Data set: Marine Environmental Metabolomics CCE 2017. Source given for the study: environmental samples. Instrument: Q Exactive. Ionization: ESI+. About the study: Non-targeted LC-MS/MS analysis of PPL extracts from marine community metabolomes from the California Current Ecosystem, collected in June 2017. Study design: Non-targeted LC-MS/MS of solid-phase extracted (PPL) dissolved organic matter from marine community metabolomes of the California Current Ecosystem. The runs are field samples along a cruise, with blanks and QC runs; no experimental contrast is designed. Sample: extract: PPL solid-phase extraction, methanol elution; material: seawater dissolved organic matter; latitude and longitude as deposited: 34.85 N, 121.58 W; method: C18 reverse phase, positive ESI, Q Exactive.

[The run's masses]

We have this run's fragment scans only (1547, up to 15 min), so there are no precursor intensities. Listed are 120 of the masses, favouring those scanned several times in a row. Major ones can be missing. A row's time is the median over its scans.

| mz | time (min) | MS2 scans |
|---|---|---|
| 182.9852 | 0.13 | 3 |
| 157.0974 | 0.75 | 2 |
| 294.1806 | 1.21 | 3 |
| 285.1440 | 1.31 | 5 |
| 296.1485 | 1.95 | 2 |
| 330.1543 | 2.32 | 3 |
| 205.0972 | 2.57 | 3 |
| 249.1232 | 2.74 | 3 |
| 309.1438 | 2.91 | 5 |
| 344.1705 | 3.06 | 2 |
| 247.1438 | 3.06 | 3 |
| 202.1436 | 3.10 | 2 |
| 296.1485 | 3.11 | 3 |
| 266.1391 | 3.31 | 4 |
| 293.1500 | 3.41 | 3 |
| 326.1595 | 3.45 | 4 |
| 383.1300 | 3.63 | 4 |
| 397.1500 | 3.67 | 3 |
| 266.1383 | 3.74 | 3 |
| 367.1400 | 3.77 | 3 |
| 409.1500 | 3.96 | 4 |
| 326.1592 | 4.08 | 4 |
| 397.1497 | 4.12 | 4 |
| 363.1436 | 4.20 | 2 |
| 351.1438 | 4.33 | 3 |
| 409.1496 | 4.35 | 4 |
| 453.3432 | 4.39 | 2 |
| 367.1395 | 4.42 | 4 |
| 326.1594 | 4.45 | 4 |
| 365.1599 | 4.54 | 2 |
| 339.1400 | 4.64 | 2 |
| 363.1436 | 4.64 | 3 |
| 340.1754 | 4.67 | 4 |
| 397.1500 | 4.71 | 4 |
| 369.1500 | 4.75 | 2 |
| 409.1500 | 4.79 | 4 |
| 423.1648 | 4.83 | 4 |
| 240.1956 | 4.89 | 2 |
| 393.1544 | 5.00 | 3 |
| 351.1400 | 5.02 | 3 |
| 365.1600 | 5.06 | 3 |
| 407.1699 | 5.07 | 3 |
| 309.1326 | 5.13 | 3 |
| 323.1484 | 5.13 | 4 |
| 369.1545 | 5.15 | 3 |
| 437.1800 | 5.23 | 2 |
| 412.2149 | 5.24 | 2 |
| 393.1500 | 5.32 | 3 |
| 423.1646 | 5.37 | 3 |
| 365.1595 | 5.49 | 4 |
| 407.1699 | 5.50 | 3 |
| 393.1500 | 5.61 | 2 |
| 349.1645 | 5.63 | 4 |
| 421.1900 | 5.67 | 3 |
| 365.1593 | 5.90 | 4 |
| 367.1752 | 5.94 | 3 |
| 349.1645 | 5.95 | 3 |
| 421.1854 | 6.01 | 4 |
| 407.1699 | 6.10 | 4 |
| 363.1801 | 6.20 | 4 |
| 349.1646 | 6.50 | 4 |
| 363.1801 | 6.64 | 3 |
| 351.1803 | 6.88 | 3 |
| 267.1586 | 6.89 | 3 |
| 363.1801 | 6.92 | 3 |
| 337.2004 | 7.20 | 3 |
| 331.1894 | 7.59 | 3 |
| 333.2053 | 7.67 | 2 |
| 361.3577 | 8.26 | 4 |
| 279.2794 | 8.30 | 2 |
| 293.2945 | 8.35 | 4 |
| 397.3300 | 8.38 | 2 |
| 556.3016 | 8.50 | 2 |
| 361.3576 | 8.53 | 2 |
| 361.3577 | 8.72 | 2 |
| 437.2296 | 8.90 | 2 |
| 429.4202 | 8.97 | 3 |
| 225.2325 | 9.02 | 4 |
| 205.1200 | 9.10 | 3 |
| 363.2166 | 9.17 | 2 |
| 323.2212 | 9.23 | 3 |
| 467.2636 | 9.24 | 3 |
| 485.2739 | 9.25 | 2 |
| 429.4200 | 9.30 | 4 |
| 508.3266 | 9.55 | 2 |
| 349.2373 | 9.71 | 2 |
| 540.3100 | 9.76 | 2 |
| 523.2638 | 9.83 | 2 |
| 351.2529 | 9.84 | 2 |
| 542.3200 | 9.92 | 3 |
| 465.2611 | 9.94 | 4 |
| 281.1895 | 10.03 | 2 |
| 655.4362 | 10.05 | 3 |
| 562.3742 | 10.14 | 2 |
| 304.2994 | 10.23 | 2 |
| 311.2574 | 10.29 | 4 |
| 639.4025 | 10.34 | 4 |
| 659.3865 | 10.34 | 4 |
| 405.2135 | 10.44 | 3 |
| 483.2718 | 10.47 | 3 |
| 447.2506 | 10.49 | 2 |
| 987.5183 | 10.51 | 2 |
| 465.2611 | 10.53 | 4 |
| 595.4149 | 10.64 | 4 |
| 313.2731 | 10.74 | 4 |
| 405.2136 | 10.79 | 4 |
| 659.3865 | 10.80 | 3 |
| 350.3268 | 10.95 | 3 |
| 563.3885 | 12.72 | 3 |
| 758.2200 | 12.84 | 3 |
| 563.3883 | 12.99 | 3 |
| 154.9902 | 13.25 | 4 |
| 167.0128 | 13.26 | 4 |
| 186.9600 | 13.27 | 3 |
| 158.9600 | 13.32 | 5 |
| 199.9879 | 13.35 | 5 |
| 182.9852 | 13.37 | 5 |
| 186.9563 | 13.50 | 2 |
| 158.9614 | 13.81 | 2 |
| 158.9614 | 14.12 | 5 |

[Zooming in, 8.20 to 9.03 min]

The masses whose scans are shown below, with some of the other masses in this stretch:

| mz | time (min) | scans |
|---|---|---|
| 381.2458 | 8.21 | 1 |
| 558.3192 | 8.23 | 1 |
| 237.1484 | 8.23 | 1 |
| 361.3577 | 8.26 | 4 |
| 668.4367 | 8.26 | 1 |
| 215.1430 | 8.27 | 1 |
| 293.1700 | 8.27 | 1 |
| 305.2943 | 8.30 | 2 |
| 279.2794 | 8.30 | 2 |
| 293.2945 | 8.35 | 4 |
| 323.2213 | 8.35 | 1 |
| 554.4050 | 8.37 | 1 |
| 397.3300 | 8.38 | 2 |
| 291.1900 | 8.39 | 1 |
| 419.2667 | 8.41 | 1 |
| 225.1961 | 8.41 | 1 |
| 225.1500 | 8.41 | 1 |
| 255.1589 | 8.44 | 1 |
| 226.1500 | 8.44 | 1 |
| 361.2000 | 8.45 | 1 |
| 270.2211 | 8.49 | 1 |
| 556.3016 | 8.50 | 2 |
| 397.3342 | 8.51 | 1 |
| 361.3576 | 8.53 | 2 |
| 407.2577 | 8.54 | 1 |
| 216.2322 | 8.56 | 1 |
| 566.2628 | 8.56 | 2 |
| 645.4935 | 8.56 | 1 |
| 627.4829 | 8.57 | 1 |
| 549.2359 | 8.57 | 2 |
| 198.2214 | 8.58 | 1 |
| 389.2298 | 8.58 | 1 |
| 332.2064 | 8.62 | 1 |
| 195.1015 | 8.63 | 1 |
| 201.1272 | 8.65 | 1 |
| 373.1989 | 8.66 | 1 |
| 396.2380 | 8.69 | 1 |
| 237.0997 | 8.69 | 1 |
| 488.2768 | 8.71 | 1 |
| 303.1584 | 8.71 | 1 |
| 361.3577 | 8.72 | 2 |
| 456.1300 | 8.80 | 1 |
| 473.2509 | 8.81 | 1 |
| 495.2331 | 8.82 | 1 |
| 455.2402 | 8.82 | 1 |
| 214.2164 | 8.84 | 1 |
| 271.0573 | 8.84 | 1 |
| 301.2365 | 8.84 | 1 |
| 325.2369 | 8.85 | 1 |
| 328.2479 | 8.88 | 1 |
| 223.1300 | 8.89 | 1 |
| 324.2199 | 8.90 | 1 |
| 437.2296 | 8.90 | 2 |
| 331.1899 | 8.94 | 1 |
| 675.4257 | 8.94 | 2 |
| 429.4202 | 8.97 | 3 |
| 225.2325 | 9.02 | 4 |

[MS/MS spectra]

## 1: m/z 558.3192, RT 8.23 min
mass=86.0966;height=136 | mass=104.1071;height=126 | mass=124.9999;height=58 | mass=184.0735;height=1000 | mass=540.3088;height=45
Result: A weak lead: LPC 20:5;O, C28H48NO8P, [M+H]+.
Assigned peaks:
- 86.0966: C5H12N+
- 104.1071: C5H14NO+
- 124.9999: C2H6O4P+
- 184.0735: C5H15NO4P+
- 540.3088: C28H47NO7P+

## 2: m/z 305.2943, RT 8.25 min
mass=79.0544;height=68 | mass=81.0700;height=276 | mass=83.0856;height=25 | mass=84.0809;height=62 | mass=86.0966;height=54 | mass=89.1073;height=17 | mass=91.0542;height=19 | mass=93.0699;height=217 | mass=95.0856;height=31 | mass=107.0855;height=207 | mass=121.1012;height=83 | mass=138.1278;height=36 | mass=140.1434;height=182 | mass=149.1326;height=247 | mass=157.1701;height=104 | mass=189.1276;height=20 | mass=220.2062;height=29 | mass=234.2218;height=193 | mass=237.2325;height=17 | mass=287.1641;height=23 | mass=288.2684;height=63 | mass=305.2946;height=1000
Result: Ion C20H37N2+; neutral C20H36N2, RDBE 4; structure open.
Assigned peaks:
- 79.0544: C6H7+
- 81.0700: C6H9+
- 83.0856: C6H11+
- 84.0809: C5H10N+
- 86.0966: C5H12N+
- 89.1073: C4H13N2+
- 91.0542: C7H7+
- 93.0699: C7H9+
- 95.0856: C7H11+
- 107.0855: C8H11+
- 121.1012: C9H13+
- 138.1278: C9H16N+
- 140.1434: C9H18N+
- 149.1326: C11H17+
- 157.1701: C9H21N2+
- 220.2062: C15H26N+
- 234.2218: C16H28N+
- 237.2325: C15H29N2+
- 288.2684: C20H34N+
- 305.2946: C20H37N2+ (precursor)

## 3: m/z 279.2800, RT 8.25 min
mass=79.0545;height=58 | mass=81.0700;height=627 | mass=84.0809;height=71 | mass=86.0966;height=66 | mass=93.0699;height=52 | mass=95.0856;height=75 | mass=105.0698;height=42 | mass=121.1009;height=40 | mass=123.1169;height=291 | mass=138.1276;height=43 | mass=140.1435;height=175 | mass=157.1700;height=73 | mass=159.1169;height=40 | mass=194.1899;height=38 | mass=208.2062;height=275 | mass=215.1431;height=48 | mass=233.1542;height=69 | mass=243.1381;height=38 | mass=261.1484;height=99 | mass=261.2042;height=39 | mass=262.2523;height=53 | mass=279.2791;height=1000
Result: Formula candidates: C18H35N2+ 0.76. Top candidate: [M+H]+ of C18H34N2. If C18H35N2+: assigned product ions: 262.2523 C18H32N+, 208.2062 C14H26N+, 194.1899 C13H24N+, 157.1700 C9H21N2+, 140.1435 C9H18N+, 138.1276 C9H16N+, 123.1169 C9H15+, 121.1009 C9H13+, 105.0698 C8H9+, 95.0856 C7H11+, 93.0699 C7H9+, 86.0966 C5H12N+, 84.0809 C5H10N+, 81.0700 C6H9+, 79.0545 C6H7+.

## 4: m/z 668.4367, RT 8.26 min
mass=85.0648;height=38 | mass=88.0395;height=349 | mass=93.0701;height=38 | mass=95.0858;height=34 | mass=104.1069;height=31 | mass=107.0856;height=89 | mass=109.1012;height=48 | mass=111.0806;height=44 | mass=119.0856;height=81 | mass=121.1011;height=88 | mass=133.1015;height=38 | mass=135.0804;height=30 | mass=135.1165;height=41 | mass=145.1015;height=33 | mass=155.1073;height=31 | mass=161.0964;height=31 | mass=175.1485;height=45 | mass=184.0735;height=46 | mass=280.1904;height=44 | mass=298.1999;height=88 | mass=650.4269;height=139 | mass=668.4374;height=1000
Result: Composition C36H62NO10+; not identified further.
Assigned peaks:
- 85.0648: C5H9O+
- 88.0395: C3H6NO2+
- 93.0701: C7H9+
- 95.0858: C7H11+
- 104.1069: C5H14NO+
- 107.0856: C8H11+
- 109.1012: C8H13+
- 111.0806: C7H11O+
- 119.0856: C9H11+
- 121.1011: C9H13+
- 135.0804: C9H11O+
- 135.1165: C10H15+
- 155.1073: C9H15O2+
- 161.0964: C11H13O+
- 175.1485: C13H19+
- 280.1904: C16H26NO3+
- 650.4269: C36H60NO9+
- 668.4374: C36H62NO10+ (precursor)

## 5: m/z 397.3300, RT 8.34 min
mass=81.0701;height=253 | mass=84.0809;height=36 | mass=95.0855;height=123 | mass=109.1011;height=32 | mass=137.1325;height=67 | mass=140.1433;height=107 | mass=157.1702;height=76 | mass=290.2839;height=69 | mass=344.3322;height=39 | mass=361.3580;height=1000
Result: Fragments with one fitting formula: 157.1702 C9H21N2+, 140.1433 C9H18N+, 137.1325 C10H17+, 95.0855 C7H11+, 81.0701 C6H9+.

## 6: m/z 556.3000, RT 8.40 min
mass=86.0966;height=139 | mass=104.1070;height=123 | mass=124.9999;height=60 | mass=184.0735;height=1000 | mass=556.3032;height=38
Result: Composition C28H47NO8P+; not identified further.
Assigned peaks:
- 86.0966: C5H12N+
- 104.1070: C5H14NO+
- 124.9999: C2H6O4P+
- 184.0735: C5H15NO4P+
- 556.3032: C28H47NO8P+ (precursor)

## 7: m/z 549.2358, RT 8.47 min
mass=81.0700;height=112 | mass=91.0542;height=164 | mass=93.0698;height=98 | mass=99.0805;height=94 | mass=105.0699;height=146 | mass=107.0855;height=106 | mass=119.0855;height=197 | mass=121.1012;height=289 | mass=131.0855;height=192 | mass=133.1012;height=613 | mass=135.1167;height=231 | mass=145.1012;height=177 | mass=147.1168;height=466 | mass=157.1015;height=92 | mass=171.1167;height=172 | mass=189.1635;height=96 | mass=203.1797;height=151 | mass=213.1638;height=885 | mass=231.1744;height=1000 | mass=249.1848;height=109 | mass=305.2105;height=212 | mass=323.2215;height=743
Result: A weak lead: SQMG 16:4, C25H40O11S, [M+H]+.
Assigned peaks:
- 81.0700: C6H9+
- 91.0542: C7H7+
- 93.0698: C7H9+
- 99.0805: C6H11O+
- 105.0699: C8H9+
- 107.0855: C8H11+
- 119.0855: C9H11+
- 121.1012: C9H13+
- 131.0855: C10H11+
- 135.1167: C10H15+
- 147.1168: C11H15+
- 157.1015: C12H13+
- 171.1167: C13H15+
- 189.1635: C14H21+
- 203.1797: C15H23+
- 213.1638: C16H21+
- 231.1744: C16H23O+
- 249.1848: C16H25O2+
- 305.2105: C19H29O3+
- 323.2215: C19H31O4+

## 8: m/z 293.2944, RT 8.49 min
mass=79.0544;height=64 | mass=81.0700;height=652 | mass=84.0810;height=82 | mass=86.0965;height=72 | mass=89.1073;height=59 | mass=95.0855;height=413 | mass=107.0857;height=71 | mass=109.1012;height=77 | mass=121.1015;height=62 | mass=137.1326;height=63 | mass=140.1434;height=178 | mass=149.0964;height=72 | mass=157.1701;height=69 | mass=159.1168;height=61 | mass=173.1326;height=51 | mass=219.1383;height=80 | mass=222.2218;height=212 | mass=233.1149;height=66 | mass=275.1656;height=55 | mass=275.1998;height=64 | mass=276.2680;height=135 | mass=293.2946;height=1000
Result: C19H37N2+; most likely C19H36N2 as [M+H]+. No structure assigned.
Assigned peaks:
- 79.0544: C6H7+
- 81.0700: C6H9+
- 84.0810: C5H10N+
- 86.0965: C5H12N+
- 89.1073: C4H13N2+
- 95.0855: C7H11+
- 107.0857: C8H11+
- 109.1012: C8H13+
- 121.1015: C9H13+
- 137.1326: C10H17+
- 140.1434: C9H18N+
- 157.1701: C9H21N2+
- 159.1168: C12H15+
- 222.2218: C15H28N+
- 276.2680: C19H34N+
- 293.2946: C19H37N2+ (precursor)

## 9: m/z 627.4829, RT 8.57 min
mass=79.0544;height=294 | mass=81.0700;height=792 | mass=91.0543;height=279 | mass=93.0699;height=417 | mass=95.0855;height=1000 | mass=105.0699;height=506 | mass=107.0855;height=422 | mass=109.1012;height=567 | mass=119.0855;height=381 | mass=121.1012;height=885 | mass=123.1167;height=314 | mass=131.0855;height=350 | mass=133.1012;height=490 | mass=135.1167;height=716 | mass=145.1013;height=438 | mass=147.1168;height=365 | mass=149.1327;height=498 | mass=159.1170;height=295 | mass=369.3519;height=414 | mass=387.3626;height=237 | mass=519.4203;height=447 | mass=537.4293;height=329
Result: C36H67O8+; most likely C36H66O8 as [M+H]+. No structure assigned.
Assigned peaks:
- 79.0544: C6H7+
- 81.0700: C6H9+
- 91.0543: C7H7+
- 93.0699: C7H9+
- 95.0855: C7H11+
- 105.0699: C8H9+
- 107.0855: C8H11+
- 109.1012: C8H13+
- 119.0855: C9H11+
- 121.1012: C9H13+
- 123.1167: C9H15+
- 131.0855: C10H11+
- 135.1167: C10H15+
- 147.1168: C11H15+
- 149.1327: C11H17+
- 159.1170: C12H15+
- 387.3626: C27H47O+
- 537.4293: C36H57O3+

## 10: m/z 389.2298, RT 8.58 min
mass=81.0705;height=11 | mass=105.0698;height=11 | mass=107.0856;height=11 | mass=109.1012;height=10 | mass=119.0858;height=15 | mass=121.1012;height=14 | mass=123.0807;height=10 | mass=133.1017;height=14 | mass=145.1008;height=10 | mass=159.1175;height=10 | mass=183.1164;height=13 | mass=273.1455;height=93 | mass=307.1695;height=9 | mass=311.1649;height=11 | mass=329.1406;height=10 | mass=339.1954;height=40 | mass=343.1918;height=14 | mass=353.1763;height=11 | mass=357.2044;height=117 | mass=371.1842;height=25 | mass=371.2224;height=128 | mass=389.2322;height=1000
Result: C21H34NaO5+; most likely C21H34O5 as [M+Na]+. No structure assigned.
Assigned peaks:
- 81.0705: C6H9+
- 105.0698: C8H9+
- 107.0856: C8H11+
- 109.1012: C8H13+
- 119.0858: C9H11+
- 121.1012: C9H13+
- 123.0807: C8H11O+
- 159.1175: C12H15+
- 183.1164: C14H15+
- 273.1455: C15H22NaO3+
- 357.2044: C20H30NaO4+
- 389.2322: C21H34NaO5+ (precursor)

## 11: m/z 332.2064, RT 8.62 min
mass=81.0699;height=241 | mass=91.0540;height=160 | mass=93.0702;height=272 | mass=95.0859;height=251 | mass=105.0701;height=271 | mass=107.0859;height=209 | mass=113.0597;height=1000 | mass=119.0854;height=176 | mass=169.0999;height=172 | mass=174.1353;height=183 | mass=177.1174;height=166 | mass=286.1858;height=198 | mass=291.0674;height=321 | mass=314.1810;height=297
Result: Fragments with one fitting formula: 119.0854 C9H11+, 113.0597 C6H9O2+, 107.0859 C8H11+, 105.0701 C8H9+, 95.0859 C7H11+, 93.0702 C7H9+, 91.0540 C7H7+, 81.0699 C6H9+. Possible markers: 91.0540 (benzyl or tropylium).

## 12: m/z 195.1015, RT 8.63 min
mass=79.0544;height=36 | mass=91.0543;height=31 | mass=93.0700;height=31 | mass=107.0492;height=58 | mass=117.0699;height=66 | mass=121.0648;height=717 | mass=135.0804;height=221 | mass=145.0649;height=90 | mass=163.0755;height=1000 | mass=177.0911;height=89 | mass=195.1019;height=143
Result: Composition C11H15O3+; not identified further.
Assigned peaks:
- 107.0492: C7H7O+
- 117.0699: C9H9+
- 121.0648: C8H9O+
- 135.0804: C9H11O+
- 145.0649: C10H9O+
- 163.0755: C10H11O2+
- 177.0911: C11H13O2+
- 195.1019: C11H15O3+ (precursor)

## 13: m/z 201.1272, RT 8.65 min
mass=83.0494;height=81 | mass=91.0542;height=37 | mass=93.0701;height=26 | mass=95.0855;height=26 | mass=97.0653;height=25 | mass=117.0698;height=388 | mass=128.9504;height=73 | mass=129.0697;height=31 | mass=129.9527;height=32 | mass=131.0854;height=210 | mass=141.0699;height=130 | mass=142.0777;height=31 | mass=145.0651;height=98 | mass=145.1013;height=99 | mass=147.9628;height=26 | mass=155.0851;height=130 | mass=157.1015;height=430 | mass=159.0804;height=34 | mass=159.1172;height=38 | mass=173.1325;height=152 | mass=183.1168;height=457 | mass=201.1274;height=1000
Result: Composition C14H17O+; not identified further.
Assigned peaks:
- 83.0494: C5H7O+
- 91.0542: C7H7+
- 93.0701: C7H9+
- 95.0855: C7H11+
- 97.0653: C6H9O+
- 117.0698: C9H9+
- 129.0697: C10H9+
- 131.0854: C10H11+
- 141.0699: C11H9+
- 145.0651: C10H9O+
- 155.0851: C12H11+
- 157.1015: C12H13+
- 159.0804: C11H11O+
- 159.1172: C12H15+
- 173.1325: C13H17+
- 183.1168: C14H15+
- 201.1274: C14H17O+ (precursor)

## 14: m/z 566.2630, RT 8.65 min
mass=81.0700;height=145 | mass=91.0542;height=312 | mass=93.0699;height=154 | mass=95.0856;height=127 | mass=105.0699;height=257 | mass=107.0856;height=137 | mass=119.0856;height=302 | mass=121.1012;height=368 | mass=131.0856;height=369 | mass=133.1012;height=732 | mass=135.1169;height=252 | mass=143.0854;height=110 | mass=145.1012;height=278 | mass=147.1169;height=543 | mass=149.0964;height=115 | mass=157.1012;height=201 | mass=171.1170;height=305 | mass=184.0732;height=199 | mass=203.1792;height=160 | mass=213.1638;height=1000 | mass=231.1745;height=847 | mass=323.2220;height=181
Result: Appears at about the same time as scan 7, and the two masses fit one molecule, C25H40O11S, as [M+H]+ there and [M+NH4]+ here. A weak lead: SQMG 16:4, C25H40O11S, [M+NH4]+.
Assigned peaks:
- 81.0700: C6H9+
- 91.0542: C7H7+
- 93.0699: C7H9+
- 95.0856: C7H11+
- 105.0699: C8H9+
- 107.0856: C8H11+
- 119.0856: C9H11+
- 121.1012: C9H13+
- 131.0856: C10H11+
- 135.1169: C10H15+
- 143.0854: C11H11+
- 147.1169: C11H15+
- 149.0964: C10H13O+
- 157.1012: C12H13+
- 171.1170: C13H15+
- 203.1792: C15H23+
- 213.1638: C16H21+
- 231.1745: C16H23O+
- 323.2220: C19H31O4+

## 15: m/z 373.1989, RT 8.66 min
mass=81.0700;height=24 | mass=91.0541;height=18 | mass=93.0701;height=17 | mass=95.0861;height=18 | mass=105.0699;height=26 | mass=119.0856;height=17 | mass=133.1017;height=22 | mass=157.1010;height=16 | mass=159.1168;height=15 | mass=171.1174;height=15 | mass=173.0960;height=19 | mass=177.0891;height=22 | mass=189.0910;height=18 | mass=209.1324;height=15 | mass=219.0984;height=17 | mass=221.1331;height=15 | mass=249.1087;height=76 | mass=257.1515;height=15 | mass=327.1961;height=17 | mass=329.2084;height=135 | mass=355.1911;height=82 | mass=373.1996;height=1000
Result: Best ion formula, uncertain: C20H30NaO5+.
Assigned peaks:
- 81.0700: C6H9+
- 91.0541: C7H7+
- 93.0701: C7H9+
- 95.0861: C7H11+
- 105.0699: C8H9+
- 119.0856: C9H11+
- 157.1010: C12H13+
- 159.1168: C12H15+
- 171.1174: C13H15+
- 173.0960: C12H13O+
- 177.0891: C9H14NaO2+
- 189.0910: C12H13O2+
- 219.0984: C11H16NaO3+
- 221.1331: C17H17+
- 249.1087: C12H18NaO4+
- 257.1515: C15H22NaO2+
- 329.2084: C19H30NaO3+
- 373.1996: C20H30NaO5+ (precursor)

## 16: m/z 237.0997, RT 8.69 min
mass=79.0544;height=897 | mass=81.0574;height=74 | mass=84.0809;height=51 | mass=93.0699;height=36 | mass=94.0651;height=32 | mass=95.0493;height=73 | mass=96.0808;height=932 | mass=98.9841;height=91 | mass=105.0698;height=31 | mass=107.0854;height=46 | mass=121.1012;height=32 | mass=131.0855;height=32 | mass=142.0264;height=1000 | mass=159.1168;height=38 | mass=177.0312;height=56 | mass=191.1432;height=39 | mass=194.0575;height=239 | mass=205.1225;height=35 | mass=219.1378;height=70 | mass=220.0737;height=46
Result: Precursor loses C2H8NO4P to 96.0808. Fragments with one fitting formula: 96.0808 C6H10N+, 95.0493 C6H7O+, 84.0809 C5H10N+, 79.0544 C6H7+.

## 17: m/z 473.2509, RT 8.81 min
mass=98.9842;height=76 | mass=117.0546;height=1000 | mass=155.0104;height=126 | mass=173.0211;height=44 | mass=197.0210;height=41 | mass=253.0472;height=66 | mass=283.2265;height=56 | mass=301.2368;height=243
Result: A weak lead: LPG 14:0;O, C20H41O10P, [M+H]+.
Assigned peaks:
- 98.9842: H4O4P+
- 117.0546: C5H9O3+
- 155.0104: C3H8O5P+
- 173.0211: C3H10O6P+
- 197.0210: C5H10O6P+
- 253.0472: C8H14O7P+
- 283.2265: C17H31O3+
- 301.2368: C17H33O4+

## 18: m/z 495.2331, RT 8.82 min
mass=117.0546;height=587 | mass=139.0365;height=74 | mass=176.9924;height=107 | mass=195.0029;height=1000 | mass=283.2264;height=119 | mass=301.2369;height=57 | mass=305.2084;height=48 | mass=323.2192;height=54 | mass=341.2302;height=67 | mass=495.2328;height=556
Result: Comes out with scan 17, and the two masses fit one molecule, C20H41O10P, as [M+H]+ there and [M+Na]+ here. A weak lead: LPG 14:0;O, C20H41O10P, [M+Na]+.
Assigned peaks:
- 117.0546: C5H9O3+
- 139.0365: C5H8NaO3+
- 176.9924: C3H7NaO5P+
- 195.0029: C3H9NaO6P+
- 283.2264: C17H31O3+
- 301.2369: C17H33O4+
- 323.2192: C17H32NaO4+
- 341.2302: C17H34NaO5+
- 495.2328: C20H41NaO10P+ (precursor)

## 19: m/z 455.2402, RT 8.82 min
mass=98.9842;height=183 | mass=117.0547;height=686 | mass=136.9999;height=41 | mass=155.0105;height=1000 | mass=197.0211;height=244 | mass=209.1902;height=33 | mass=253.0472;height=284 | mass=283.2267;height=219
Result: Elutes with scan 17, and the two masses fit one molecule, C20H41O10P, as [M+H]+ there and [M+H-H2O]+ here. Without that clue: Likely the lipid LPG 14:1 (C20H39O9P, [M+H]+).
Assigned peaks:
- 98.9842: H4O4P+
- 117.0547: C5H9O3+
- 136.9999: C3H6O4P+
- 155.0105: C3H8O5P+
- 197.0211: C5H10O6P+
- 253.0472: C8H14O7P+
- 283.2267: C17H31O3+

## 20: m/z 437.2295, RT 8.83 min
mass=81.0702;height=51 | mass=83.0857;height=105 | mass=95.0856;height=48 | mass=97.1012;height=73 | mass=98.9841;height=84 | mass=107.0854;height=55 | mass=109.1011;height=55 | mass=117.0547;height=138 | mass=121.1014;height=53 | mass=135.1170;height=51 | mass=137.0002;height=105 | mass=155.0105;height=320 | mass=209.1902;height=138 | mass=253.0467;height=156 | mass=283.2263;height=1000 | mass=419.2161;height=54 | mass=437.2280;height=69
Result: Elutes with scan 19, and together they fit one molecule, C20H39O9P, as [M+H]+ there and [M+H-H2O]+ here. So this ion is probably C20H38O8P+.
Assigned peaks:
- 81.0702: C6H9+
- 83.0857: C6H11+
- 95.0856: C7H11+
- 97.1012: C7H13+
- 98.9841: H4O4P+
- 107.0854: C8H11+
- 109.1011: C8H13+
- 117.0547: C5H9O3+
- 121.1014: C9H13+
- 135.1170: C10H15+
- 137.0002: C3H6O4P+
- 155.0105: C3H8O5P+
- 209.1902: C14H25O+
- 253.0467: C8H14O7P+
- 283.2263: C17H31O3+
- 437.2280: C20H38O8P+ (precursor)

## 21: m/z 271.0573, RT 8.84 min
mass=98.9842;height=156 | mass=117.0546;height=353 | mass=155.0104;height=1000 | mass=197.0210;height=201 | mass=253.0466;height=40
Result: Formula candidates: C8H16O8P+ 0.82; C13H12NaO5+ 0.15. Top candidate: [M+H]+ of C8H15O8P. If C8H16O8P+: assigned ions: 253.0466 C8H14O7P+, 197.0210 C5H10O6P+, 155.0104 C3H8O5P+, 117.0546 C5H9O3+, 98.9842 H4O4P+.

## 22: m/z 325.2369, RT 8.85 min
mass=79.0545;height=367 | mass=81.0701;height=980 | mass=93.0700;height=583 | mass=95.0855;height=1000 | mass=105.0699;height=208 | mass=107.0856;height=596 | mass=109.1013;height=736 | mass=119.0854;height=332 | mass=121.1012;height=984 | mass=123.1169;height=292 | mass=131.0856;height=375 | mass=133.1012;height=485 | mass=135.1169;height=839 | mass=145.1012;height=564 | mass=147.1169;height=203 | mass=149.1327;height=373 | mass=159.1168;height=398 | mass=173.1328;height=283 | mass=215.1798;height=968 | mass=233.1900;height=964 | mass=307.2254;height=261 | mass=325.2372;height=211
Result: Likely the lipid MG 16:3 (C19H32O4, [M+H]+).
Assigned peaks:
- 79.0545: C6H7+
- 81.0701: C6H9+
- 93.0700: C7H9+
- 95.0855: C7H11+
- 105.0699: C8H9+
- 107.0856: C8H11+
- 109.1013: C8H13+
- 119.0854: C9H11+
- 121.1012: C9H13+
- 123.1169: C9H15+
- 131.0856: C10H11+
- 135.1169: C10H15+
- 147.1169: C11H15+
- 149.1327: C11H17+
- 159.1168: C12H15+
- 173.1328: C13H17+
- 215.1798: C16H23+
- 233.1900: C16H25O+
- 325.2372: C19H33O4+ (precursor)

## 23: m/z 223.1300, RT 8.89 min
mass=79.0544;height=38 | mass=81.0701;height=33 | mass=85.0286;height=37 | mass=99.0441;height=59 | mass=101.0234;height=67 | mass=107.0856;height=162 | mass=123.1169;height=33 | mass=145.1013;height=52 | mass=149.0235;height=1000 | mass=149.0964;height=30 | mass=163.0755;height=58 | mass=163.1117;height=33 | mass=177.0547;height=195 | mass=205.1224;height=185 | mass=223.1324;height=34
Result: Fragments with one fitting formula: 101.0234 C4H5O3+, 99.0441 C5H7O2+.

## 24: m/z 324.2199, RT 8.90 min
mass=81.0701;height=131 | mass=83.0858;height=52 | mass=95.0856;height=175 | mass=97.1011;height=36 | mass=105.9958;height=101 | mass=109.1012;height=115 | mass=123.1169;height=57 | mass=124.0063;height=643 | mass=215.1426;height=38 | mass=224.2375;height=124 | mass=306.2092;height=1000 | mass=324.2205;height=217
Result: C15H34NO4S+; most likely C15H33NO4S as [M+H]+. No structure assigned. Likely class: Organic sulfonic acids and derivatives.
Assigned peaks:
- 81.0701: C6H9+
- 83.0858: C6H11+
- 95.0856: C7H11+
- 105.9958: C2H4NO2S+
- 109.1012: C8H13+
- 123.1169: C9H15+
- 124.0063: C2H6NO3S+
- 224.2375: C15H30N+
- 306.2092: C15H32NO3S+
- 324.2205: C15H34NO4S+ (precursor)
Candidates for C15H33NO4S [M+H]+, with the chance of each:
- CCCCCCCCCCCCC(O)C(N)CS(=O)(=O)O (in silico): 0.13
- CC(C)CCCCCCCCCC(O)C(N)CS(=O)(=O)O (in silico): 0.03
- something else: 0.84

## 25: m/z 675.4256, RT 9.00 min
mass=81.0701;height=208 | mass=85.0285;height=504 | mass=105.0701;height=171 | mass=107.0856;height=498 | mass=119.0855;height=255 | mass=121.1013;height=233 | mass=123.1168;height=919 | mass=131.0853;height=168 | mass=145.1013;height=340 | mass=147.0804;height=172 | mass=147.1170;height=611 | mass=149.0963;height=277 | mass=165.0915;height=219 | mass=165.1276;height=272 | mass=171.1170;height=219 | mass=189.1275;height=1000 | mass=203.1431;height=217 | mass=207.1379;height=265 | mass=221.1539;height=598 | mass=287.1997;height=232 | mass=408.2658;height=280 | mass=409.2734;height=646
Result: Formula candidates: C42H59O7+ 0.64. Top candidate: [M+H]+ of C42H58O7. If C42H59O7+: fragment formulas: 409.2734 C27H37O3+, 287.1997 C19H27O2+, 221.1539 C14H21O2+, 207.1379 C13H19O2+, 203.1431 C14H19O+, 189.1275 C13H17O+, 171.1170 C13H15+, 165.1276 C11H17O+, 165.0915 C10H13O2+, 149.0963 C10H13O+, 147.1170 C11H15+, 147.0804 C10H11O+, 131.0853 C10H11+, 123.1168 C9H15+, 121.1013 C9H13+, 119.0855 C9H11+, 107.0856 C8H11+, 105.0701 C8H9+, 85.0285 C4H5O2+, 81.0701 C6H9+.

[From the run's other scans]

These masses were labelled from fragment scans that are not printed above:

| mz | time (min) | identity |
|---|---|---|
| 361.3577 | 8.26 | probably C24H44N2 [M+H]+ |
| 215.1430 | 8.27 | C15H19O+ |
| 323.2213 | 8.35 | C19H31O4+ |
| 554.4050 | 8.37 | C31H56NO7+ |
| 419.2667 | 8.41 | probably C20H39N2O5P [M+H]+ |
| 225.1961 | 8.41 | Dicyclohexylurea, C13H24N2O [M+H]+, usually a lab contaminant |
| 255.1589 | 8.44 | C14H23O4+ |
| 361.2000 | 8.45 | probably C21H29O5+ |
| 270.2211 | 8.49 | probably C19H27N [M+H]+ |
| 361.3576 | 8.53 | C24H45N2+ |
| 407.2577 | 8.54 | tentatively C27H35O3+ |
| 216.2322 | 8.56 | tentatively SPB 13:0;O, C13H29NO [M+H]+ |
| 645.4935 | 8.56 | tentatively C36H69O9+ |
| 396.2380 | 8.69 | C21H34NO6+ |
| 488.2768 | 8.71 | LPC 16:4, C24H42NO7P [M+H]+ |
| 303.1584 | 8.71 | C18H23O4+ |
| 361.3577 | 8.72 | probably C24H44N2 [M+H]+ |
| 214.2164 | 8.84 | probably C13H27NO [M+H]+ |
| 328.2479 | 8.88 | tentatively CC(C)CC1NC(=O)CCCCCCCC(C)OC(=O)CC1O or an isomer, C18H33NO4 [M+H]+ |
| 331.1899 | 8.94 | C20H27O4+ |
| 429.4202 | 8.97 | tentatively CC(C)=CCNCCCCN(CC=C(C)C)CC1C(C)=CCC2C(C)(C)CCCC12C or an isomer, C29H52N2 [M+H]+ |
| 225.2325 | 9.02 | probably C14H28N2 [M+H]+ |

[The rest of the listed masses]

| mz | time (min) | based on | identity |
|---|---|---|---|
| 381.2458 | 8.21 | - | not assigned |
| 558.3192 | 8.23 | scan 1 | tentatively LPC 20:5;O, C28H48NO8P [M+H]+ |
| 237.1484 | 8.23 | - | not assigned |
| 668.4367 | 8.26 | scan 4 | C36H62NO10+ |
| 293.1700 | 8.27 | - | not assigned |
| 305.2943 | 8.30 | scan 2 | C20H37N2+ |
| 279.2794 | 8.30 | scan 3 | not assigned |
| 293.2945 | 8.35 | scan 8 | probably C19H36N2 [M+H]+ |
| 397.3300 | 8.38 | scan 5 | not assigned |
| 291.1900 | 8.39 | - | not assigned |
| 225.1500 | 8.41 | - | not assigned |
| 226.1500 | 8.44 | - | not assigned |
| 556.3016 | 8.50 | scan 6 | C28H47NO8P+ |
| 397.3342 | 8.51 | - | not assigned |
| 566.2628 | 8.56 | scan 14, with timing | probably [M+NH4]+ of the molecule that gives 549.2359 (tentatively SQMG 16:4) |
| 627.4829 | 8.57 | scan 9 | probably C36H66O8 [M+H]+ |
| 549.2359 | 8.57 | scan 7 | tentatively SQMG 16:4, C25H40O11S [M+H]+ |
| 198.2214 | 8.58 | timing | probably [M+H-H2O]+ of the molecule that gives 216.2322 (tentatively SPB 13:0;O) |
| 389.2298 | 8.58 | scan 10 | probably C21H34O5 [M+Na]+ |
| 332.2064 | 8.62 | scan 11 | not assigned |
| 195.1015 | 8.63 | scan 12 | C11H15O3+ |
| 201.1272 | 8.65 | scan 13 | C14H17O+ |
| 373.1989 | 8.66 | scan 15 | tentatively C20H30NaO5+ |
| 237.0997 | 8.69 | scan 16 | not assigned |
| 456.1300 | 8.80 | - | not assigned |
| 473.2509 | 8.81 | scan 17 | tentatively LPG 14:0;O, C20H41O10P [M+H]+ |
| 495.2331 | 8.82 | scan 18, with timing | probably [M+Na]+ of the molecule that gives 473.2509 (tentatively LPG 14:0;O) |
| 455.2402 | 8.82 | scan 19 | likely LPG 14:1, C20H39O9P [M+H]+ |
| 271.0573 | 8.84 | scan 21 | not assigned |
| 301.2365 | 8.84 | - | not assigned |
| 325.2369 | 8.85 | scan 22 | likely MG 16:3, C19H32O4 [M+H]+ |
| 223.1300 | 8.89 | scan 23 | not assigned |
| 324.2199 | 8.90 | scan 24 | probably C15H33NO4S [M+H]+ |
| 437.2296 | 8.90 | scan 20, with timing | probably [M+H-H2O]+ of the molecule that gives 455.2402 (likely LPG 14:1) |
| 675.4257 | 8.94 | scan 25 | not assigned |

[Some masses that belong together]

- At 8.56 min, 2 masses probably come from one molecule, tentatively SPB 13:0;O (C13H29NO): 216.2322 [M+H]+ and 198.2214 [M+H-H2O]+.
- At 8.57 min, 2 masses probably come from one molecule, tentatively SQMG 16:4 (C25H40O11S): 549.2359 [M+H]+ and 566.2628 [M+NH4]+.
- At 8.81 min, 2 masses probably come from one molecule, tentatively LPG 14:0;O (C20H41O10P): 473.2509 [M+H]+ and 495.2331 [M+Na]+.
- At 8.82 min, 2 masses probably come from one molecule, likely LPG 14:1 (C20H39O9P): 455.2402 [M+H]+ and 437.2296 [M+H-H2O]+.